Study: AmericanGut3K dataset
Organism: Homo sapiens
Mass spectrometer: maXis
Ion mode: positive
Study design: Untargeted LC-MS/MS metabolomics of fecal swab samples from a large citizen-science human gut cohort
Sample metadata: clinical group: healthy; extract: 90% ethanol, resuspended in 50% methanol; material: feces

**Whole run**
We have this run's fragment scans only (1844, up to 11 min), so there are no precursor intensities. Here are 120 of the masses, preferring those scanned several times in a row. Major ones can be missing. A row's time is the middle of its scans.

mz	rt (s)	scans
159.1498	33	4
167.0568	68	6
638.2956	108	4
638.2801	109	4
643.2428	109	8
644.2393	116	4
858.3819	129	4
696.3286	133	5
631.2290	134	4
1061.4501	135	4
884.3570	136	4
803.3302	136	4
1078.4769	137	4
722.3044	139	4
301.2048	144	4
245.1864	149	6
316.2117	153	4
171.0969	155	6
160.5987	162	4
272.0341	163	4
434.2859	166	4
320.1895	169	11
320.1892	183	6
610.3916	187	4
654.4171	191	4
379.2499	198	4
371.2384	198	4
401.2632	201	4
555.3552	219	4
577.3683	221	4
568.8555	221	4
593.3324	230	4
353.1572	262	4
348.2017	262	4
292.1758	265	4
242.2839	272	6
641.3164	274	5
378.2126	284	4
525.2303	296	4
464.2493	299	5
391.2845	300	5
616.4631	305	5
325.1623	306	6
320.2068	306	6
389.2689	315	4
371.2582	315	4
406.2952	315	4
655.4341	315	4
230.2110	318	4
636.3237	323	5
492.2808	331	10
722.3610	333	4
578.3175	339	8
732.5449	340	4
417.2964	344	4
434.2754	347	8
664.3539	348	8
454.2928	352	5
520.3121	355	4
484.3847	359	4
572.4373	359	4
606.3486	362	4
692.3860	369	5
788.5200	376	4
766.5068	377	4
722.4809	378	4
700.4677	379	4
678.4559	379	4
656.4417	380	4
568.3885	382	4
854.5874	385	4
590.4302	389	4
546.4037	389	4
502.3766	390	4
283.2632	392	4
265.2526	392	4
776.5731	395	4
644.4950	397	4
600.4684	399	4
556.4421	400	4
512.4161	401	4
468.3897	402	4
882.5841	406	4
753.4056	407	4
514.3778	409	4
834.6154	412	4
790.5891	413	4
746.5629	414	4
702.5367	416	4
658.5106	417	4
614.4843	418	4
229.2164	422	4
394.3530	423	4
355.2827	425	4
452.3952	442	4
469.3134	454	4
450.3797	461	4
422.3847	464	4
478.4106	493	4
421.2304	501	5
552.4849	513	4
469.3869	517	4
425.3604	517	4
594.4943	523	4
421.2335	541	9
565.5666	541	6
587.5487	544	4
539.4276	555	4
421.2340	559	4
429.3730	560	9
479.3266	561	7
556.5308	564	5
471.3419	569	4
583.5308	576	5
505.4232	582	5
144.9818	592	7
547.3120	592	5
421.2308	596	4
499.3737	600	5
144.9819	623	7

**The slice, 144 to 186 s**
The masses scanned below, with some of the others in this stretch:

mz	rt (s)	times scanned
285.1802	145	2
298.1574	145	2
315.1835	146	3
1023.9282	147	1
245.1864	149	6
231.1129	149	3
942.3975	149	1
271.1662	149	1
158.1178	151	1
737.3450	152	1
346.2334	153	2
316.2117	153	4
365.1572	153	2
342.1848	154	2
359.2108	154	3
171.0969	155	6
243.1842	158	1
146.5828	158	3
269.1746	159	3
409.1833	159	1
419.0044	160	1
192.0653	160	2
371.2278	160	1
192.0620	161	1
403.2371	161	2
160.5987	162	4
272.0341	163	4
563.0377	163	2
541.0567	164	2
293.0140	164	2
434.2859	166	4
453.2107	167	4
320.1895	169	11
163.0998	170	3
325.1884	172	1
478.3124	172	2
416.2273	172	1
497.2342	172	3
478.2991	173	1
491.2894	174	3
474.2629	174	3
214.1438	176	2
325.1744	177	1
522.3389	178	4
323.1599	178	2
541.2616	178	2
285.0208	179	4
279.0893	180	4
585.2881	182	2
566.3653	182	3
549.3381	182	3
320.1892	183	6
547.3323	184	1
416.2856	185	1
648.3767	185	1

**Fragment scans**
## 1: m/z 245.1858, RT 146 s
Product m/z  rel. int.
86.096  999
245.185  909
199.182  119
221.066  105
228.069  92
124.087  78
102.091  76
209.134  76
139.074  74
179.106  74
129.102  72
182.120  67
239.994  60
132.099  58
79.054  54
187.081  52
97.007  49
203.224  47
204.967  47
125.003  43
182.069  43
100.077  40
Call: Ion C12H25N2O3+, likely [M+H]+ of C12H24N2O3; structure open. Class: Carboxylic acids and derivatives.
Ranked candidates for C12H24N2O3 [M+H]+: H-Leu-Ile-OH, CCC(C)C(NC(=O)C(N)CC(C)C)C(=O)O: 0.13 | Leucylleucine, CC(C)CC(N)C(=O)NC(CC(C)C)C(=O)O: 0.10 | H-Ile-Leu-OH, CCC(C)C(N)C(=O)NC(CC(C)C)C(=O)O: 0.06 | Isoleucylisoleucine, CCC(C)C(N)C(=O)NC(C(=O)O)C(C)CC: 0.04 | something else: 0.67
Peak assignments: 245.185: precursor | 129.102: C6H13N2O+ | 102.091: C5H12NO+ | 86.096: C5H12N+ | 79.054: C6H7+

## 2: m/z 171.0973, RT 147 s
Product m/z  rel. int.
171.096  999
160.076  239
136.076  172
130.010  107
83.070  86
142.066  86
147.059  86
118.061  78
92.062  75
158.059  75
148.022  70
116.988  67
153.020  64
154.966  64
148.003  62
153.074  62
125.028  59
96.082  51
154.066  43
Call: By mass alone: 96.082 C6H10N+. No formula scored well. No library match.

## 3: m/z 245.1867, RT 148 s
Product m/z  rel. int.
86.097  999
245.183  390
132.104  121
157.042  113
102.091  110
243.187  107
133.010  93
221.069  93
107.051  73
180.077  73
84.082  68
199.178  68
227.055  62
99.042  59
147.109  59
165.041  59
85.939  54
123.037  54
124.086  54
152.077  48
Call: Tentatively Leucylleucine, CC(C)CC(N)C(=O)NC(CC(C)C)C(=O)O or a related isomer (C12H24N2O3, [M+H]+).
Ranked candidates for C12H24N2O3 [M+H]+: Leucylleucine, CC(C)CC(N)C(=O)NC(CC(C)C)C(=O)O: 0.34 | H-Leu-Ile-OH, CCC(C)C(NC(=O)C(N)CC(C)C)C(=O)O: 0.11 | H-Ile-Leu-OH, CCC(C)C(N)C(=O)NC(CC(C)C)C(=O)O: 0.04 | something else: 0.51
Peak assignments: 245.183: precursor | 102.091: C5H12NO+ | 86.097: C5H12N+

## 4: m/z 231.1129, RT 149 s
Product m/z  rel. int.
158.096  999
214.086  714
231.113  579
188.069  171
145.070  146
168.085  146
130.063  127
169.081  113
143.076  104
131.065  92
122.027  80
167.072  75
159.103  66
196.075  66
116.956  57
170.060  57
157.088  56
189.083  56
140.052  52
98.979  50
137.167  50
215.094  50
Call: Likely Tetrahydroharman-3-carboxylic acid, CC1NC(C(=O)O)Cc2c1[nH]c1ccccc21 (C13H14N2O2, [M+H]+). A better scan would help confirm this.
Ranked candidates for C13H14N2O2 [M+H]+: Tetrahydroharman-3-carboxylic acid, CC1NC(C(=O)O)Cc2c1[nH]c1ccccc21: 0.80 | something else: 0.20
Peak assignments: 231.113: precursor | 214.086: C13H12NO2+ | 196.075: C13H10NO+ | 170.060: C11H8NO+ | 158.096: C11H12N+

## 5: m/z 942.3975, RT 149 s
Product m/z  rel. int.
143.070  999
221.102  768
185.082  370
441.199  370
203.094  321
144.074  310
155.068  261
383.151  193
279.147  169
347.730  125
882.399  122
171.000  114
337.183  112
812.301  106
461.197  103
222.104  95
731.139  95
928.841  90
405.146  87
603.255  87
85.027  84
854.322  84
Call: By mass alone: 143.070 C7H11O3+. No formula scored well. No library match.

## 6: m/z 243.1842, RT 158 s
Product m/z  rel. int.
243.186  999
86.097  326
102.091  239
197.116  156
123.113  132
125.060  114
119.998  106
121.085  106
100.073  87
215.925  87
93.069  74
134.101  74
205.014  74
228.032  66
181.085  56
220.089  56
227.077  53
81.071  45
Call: No formula scored well. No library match.

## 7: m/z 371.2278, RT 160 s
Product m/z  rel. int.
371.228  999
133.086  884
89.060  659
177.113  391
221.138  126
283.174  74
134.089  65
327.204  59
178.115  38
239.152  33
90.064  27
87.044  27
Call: Composition C16H35O9+; not identified further.
Peak assignments: 371.228: precursor | 283.174: C12H27O7+ | 221.138: C10H21O5+ | 89.060: C4H9O2+

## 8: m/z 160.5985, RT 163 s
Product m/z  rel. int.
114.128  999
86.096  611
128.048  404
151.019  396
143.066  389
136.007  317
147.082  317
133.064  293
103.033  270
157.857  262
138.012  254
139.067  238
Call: No formula scored well. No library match.

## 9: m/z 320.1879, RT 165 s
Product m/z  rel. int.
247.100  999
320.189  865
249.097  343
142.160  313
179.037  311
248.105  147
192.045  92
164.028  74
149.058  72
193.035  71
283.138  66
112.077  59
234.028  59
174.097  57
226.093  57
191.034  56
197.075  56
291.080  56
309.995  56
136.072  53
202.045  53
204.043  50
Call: Chloroquine, CCN(CC)CCCC(C)Nc1ccnc2cc(Cl)ccc12; C18H26ClN3, [M+H]+. No standard was run. Class: Quinolines and derivatives.
Ranked candidates for C18H26ClN3 [M+H]+: Chloroquine, CCN(CC)CCCC(C)Nc1ccnc2cc(Cl)ccc12: 0.94 | something else: 0.06
Peak assignments: 320.189: precursor | 247.100: C14H16ClN2+ (piece *CCCC(C)Nc1ccnc2cc(Cl)ccc12) | 179.037: C9H8ClN2+ (piece *Nc1ccnc2cc(Cl)ccc12)

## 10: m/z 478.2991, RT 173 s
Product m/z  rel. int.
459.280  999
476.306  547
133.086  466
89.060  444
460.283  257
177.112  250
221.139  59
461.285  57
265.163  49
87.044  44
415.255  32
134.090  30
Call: By mass alone: 89.060 C4H9O2+. Commonly read as 89.060 (polyethylene glycol unit), though other structures fit. No formula scored well. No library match.

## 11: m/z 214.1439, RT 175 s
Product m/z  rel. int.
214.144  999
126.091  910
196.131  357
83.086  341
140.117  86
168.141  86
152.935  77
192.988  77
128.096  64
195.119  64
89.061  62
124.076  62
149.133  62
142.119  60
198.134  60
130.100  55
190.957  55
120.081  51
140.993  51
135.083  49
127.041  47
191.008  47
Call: Ion C11H20NO3+, likely [M+H]+ of C11H19NO3; structure open. A better scan would help confirm this.
Peak assignments: 214.144: precursor | 126.091: C7H12NO+ | 124.076: C7H10NO+ | 120.081: C8H10N+ | 83.086: C6H11+

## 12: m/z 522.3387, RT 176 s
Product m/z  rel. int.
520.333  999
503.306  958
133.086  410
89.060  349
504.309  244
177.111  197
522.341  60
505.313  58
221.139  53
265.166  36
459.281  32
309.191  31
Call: By mass alone: 89.060 C4H9O2+. Commonly read as 89.060 (polyethylene glycol unit), though other structures fit. No formula scored well. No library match.

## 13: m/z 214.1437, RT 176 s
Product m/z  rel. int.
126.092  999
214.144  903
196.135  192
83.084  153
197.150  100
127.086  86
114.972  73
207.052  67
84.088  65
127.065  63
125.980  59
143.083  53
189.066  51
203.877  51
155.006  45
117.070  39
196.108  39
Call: Composition C11H20NO3+; not identified further. A better scan would help confirm this.

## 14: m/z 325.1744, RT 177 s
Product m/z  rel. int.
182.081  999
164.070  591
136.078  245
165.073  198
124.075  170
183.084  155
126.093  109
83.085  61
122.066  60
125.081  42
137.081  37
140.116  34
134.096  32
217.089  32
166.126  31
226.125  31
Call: Best ion formula, uncertain: C16H25N2O5+. A better scan would help confirm this.
Peak assignments: 182.081: C9H12NO3+ | 164.070: C9H10NO2+ | 124.075: C7H10NO+ | 83.085: C6H11+

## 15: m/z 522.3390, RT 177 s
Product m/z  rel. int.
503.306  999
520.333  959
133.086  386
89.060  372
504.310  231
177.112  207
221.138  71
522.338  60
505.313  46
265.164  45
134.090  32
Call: By mass alone: 89.060 C4H9O2+. Commonly read as 89.060 (polyethylene glycol unit), though other structures fit. No formula scored well. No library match.

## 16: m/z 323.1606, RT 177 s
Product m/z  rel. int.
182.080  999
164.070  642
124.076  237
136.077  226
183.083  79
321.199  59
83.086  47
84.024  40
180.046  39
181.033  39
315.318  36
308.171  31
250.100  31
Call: Best ion formula, uncertain: C16H23N2O5+. A better scan would help confirm this.
Peak assignments: 182.080: C9H12NO3+ | 164.070: C9H10NO2+ | 124.076: C7H10NO+

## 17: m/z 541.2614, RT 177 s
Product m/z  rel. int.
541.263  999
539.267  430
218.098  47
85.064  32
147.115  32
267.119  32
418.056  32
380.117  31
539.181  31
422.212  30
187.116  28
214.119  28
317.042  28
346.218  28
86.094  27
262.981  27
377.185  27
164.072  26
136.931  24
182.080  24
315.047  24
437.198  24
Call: Best ion formula, uncertain: C22H46KO12+. A better scan would help confirm this.

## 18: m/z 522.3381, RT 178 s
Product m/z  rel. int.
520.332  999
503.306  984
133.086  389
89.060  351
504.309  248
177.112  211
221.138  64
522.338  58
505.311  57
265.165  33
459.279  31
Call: By mass alone: 89.060 C4H9O2+. Commonly read as 89.060 (polyethylene glycol unit), though other structures fit. No formula scored well. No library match.

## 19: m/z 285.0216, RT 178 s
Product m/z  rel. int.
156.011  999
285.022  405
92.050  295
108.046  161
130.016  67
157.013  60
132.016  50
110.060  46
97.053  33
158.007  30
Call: Likely Sulfachloropyridazine, Nc1ccc(S(=O)(=O)Nc2ccc(Cl)nn2)cc1 (C10H9ClN4O2S, [M+H]+).
Ranked candidates for C10H9ClN4O2S [M+H]+: Sulfachloropyridazine, Nc1ccc(S(=O)(=O)Nc2ccc(Cl)nn2)cc1: 0.89 | Sulfaclozine, Nc1ccc(S(=O)(=O)Nc2cncc(Cl)n2)cc1: 0.04 | something else: 0.07
Peak assignments: 285.022: precursor | 156.011: C6H6NO2S+ (piece *S(=O)(=O)c1ccc(N)cc1) | 130.016: C4H5ClN3+ (piece *Nc1ccc(Cl)nn1) | 110.060: C6H8NO+ | 92.050: C6H6N+ (piece *c1ccc(N)cc1)

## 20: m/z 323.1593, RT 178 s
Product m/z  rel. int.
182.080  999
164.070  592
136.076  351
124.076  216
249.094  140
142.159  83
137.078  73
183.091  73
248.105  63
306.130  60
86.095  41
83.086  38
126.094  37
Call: Best ion formula, uncertain: C16H23N2O5+.
Peak assignments: 182.080: C9H12NO3+ | 164.070: C9H10NO2+ | 136.076: C8H10NO+ | 124.076: C7H10NO+

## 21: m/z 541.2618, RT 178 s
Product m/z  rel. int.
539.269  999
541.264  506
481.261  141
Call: Best ion formula, uncertain: C22H46KO12+. A better scan would help confirm this. Some main peaks are unassigned, so the spectrum may be mixed.

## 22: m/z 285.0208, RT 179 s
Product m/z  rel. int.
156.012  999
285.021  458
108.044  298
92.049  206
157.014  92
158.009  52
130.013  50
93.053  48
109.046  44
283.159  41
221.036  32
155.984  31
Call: Likely Sulfachloropyridazine, Nc1ccc(S(=O)(=O)Nc2ccc(Cl)nn2)cc1 (C10H9ClN4O2S, [M+H]+).
Ranked candidates for C10H9ClN4O2S [M+H]+: Sulfachloropyridazine, Nc1ccc(S(=O)(=O)Nc2ccc(Cl)nn2)cc1: 0.88 | Sulfaclozine, Nc1ccc(S(=O)(=O)Nc2cncc(Cl)n2)cc1: 0.04 | something else: 0.08
Peak assignments: 285.021: precursor | 156.012: C6H6NO2S+ (piece *S(=O)(=O)c1ccc(N)cc1) | 108.044: C6H6NO+ | 92.049: C6H6N+ (piece *c1ccc(N)cc1)

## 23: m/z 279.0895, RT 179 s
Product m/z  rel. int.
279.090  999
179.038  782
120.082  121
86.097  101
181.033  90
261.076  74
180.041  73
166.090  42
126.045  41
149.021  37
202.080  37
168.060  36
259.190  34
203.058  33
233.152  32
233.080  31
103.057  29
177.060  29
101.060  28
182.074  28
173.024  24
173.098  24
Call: Best ion formula, uncertain: C14H16ClN2O2+.
Peak assignments: 279.090: precursor | 203.058: C8H12ClN2O2+ | 179.038: C9H8ClN2+ | 86.097: C5H12N+

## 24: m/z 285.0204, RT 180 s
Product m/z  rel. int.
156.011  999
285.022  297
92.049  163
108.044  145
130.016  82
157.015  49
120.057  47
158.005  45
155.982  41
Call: Likely Sulfachloropyridazine, Nc1ccc(S(=O)(=O)Nc2ccc(Cl)nn2)cc1 (C10H9ClN4O2S, [M+H]+).
Ranked candidates for C10H9ClN4O2S [M+H]+: Sulfachloropyridazine, Nc1ccc(S(=O)(=O)Nc2ccc(Cl)nn2)cc1: 0.89 | Sulfaclozine, Nc1ccc(S(=O)(=O)Nc2cncc(Cl)n2)cc1: 0.04 | something else: 0.07
Peak assignments: 285.022: precursor | 156.011: C6H6NO2S+ (piece *S(=O)(=O)c1ccc(N)cc1) | 130.016: C4H5ClN3+ (piece *Nc1ccc(Cl)nn1) | 108.044: C6H6NO+ | 92.049: C6H6N+ (piece *c1ccc(N)cc1)

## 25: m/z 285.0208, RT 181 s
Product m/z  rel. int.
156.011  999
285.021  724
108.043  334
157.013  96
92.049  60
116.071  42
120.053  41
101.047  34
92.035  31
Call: Likely Sulfachloropyridazine, Nc1ccc(S(=O)(=O)Nc2ccc(Cl)nn2)cc1 (C10H9ClN4O2S, [M+H]+).
Ranked candidates for C10H9ClN4O2S [M+H]+: Sulfachloropyridazine, Nc1ccc(S(=O)(=O)Nc2ccc(Cl)nn2)cc1: 0.88 | Sulfaclozine, Nc1ccc(S(=O)(=O)Nc2cncc(Cl)n2)cc1: 0.04 | something else: 0.08
Peak assignments: 285.021: precursor | 156.011: C6H6NO2S+ (piece *S(=O)(=O)c1ccc(N)cc1) | 108.043: C6H6NO+ | 92.049: C6H6N+ (piece *c1ccc(N)cc1)

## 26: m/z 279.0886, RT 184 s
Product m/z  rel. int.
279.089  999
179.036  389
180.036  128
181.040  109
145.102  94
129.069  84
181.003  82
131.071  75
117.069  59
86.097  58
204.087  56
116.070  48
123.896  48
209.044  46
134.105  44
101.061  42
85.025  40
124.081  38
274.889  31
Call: By mass alone: 129.069 C10H9+, 117.069 C9H9+, 86.097 C5H12N+. No formula scored well. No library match.

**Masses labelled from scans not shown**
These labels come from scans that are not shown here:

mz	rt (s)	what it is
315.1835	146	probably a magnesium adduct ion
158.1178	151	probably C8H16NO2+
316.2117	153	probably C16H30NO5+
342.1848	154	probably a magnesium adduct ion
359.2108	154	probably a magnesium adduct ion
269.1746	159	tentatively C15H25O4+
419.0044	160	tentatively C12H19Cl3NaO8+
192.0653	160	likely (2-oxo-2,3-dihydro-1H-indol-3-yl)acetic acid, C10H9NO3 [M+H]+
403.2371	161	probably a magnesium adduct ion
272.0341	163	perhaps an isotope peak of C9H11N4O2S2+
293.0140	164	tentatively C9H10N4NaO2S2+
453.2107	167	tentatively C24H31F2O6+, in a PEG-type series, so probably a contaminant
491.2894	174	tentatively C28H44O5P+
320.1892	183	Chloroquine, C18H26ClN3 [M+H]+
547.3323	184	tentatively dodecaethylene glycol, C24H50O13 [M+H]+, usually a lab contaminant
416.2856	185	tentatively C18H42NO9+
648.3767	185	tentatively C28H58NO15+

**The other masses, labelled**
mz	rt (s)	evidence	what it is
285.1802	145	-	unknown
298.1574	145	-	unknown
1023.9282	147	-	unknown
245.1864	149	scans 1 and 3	tentatively Leucylleucine or an isomer, C12H24N2O3 [M+H]+
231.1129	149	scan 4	likely Tetrahydroharman-3-carboxylic acid, C13H14N2O2 [M+H]+
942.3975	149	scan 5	unknown
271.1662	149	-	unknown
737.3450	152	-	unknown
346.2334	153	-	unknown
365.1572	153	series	probably an ethoxylated polymer, one of a series 44.026 Da apart in neutral mass
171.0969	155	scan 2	unknown
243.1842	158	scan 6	unknown
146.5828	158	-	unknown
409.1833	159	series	probably an ethoxylated polymer, one of a series 44.026 Da apart in neutral mass
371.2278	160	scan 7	C16H35O9+
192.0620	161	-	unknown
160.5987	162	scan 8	unknown
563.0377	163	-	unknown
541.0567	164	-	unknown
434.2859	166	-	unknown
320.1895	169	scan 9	Chloroquine, C18H26ClN3 [M+H]+
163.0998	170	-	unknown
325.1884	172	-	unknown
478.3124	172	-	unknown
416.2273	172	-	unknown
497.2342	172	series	probably an ethoxylated polymer, one of a series 44.026 Da apart in neutral mass
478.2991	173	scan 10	unknown
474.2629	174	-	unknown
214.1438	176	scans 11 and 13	probably C11H19NO3 [M+H]+
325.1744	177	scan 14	tentatively C16H25N2O5+
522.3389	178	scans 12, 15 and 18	unknown
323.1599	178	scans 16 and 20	tentatively C16H23N2O5+
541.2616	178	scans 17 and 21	tentatively C22H46KO12+, in a PEG-type series, so probably a contaminant
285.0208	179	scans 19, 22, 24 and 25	likely Sulfachloropyridazine, C10H9ClN4O2S [M+H]+, often an added standard
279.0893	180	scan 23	tentatively C14H16ClN2O2+
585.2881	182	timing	probably [M+K]+ of the molecule that gives 547.3323 (tentatively dodecaethylene glycol), usually a lab contaminant
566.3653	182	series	probably an ethoxylated polymer, one of a series 44.026 Da apart in neutral mass
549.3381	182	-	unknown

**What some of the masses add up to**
- At 184 s, 2 masses probably come from one molecule, tentatively dodecaethylene glycol (C24H50O13), usually a lab contaminant: 547.3323 [M+H]+ and 585.2881 [M+K]+.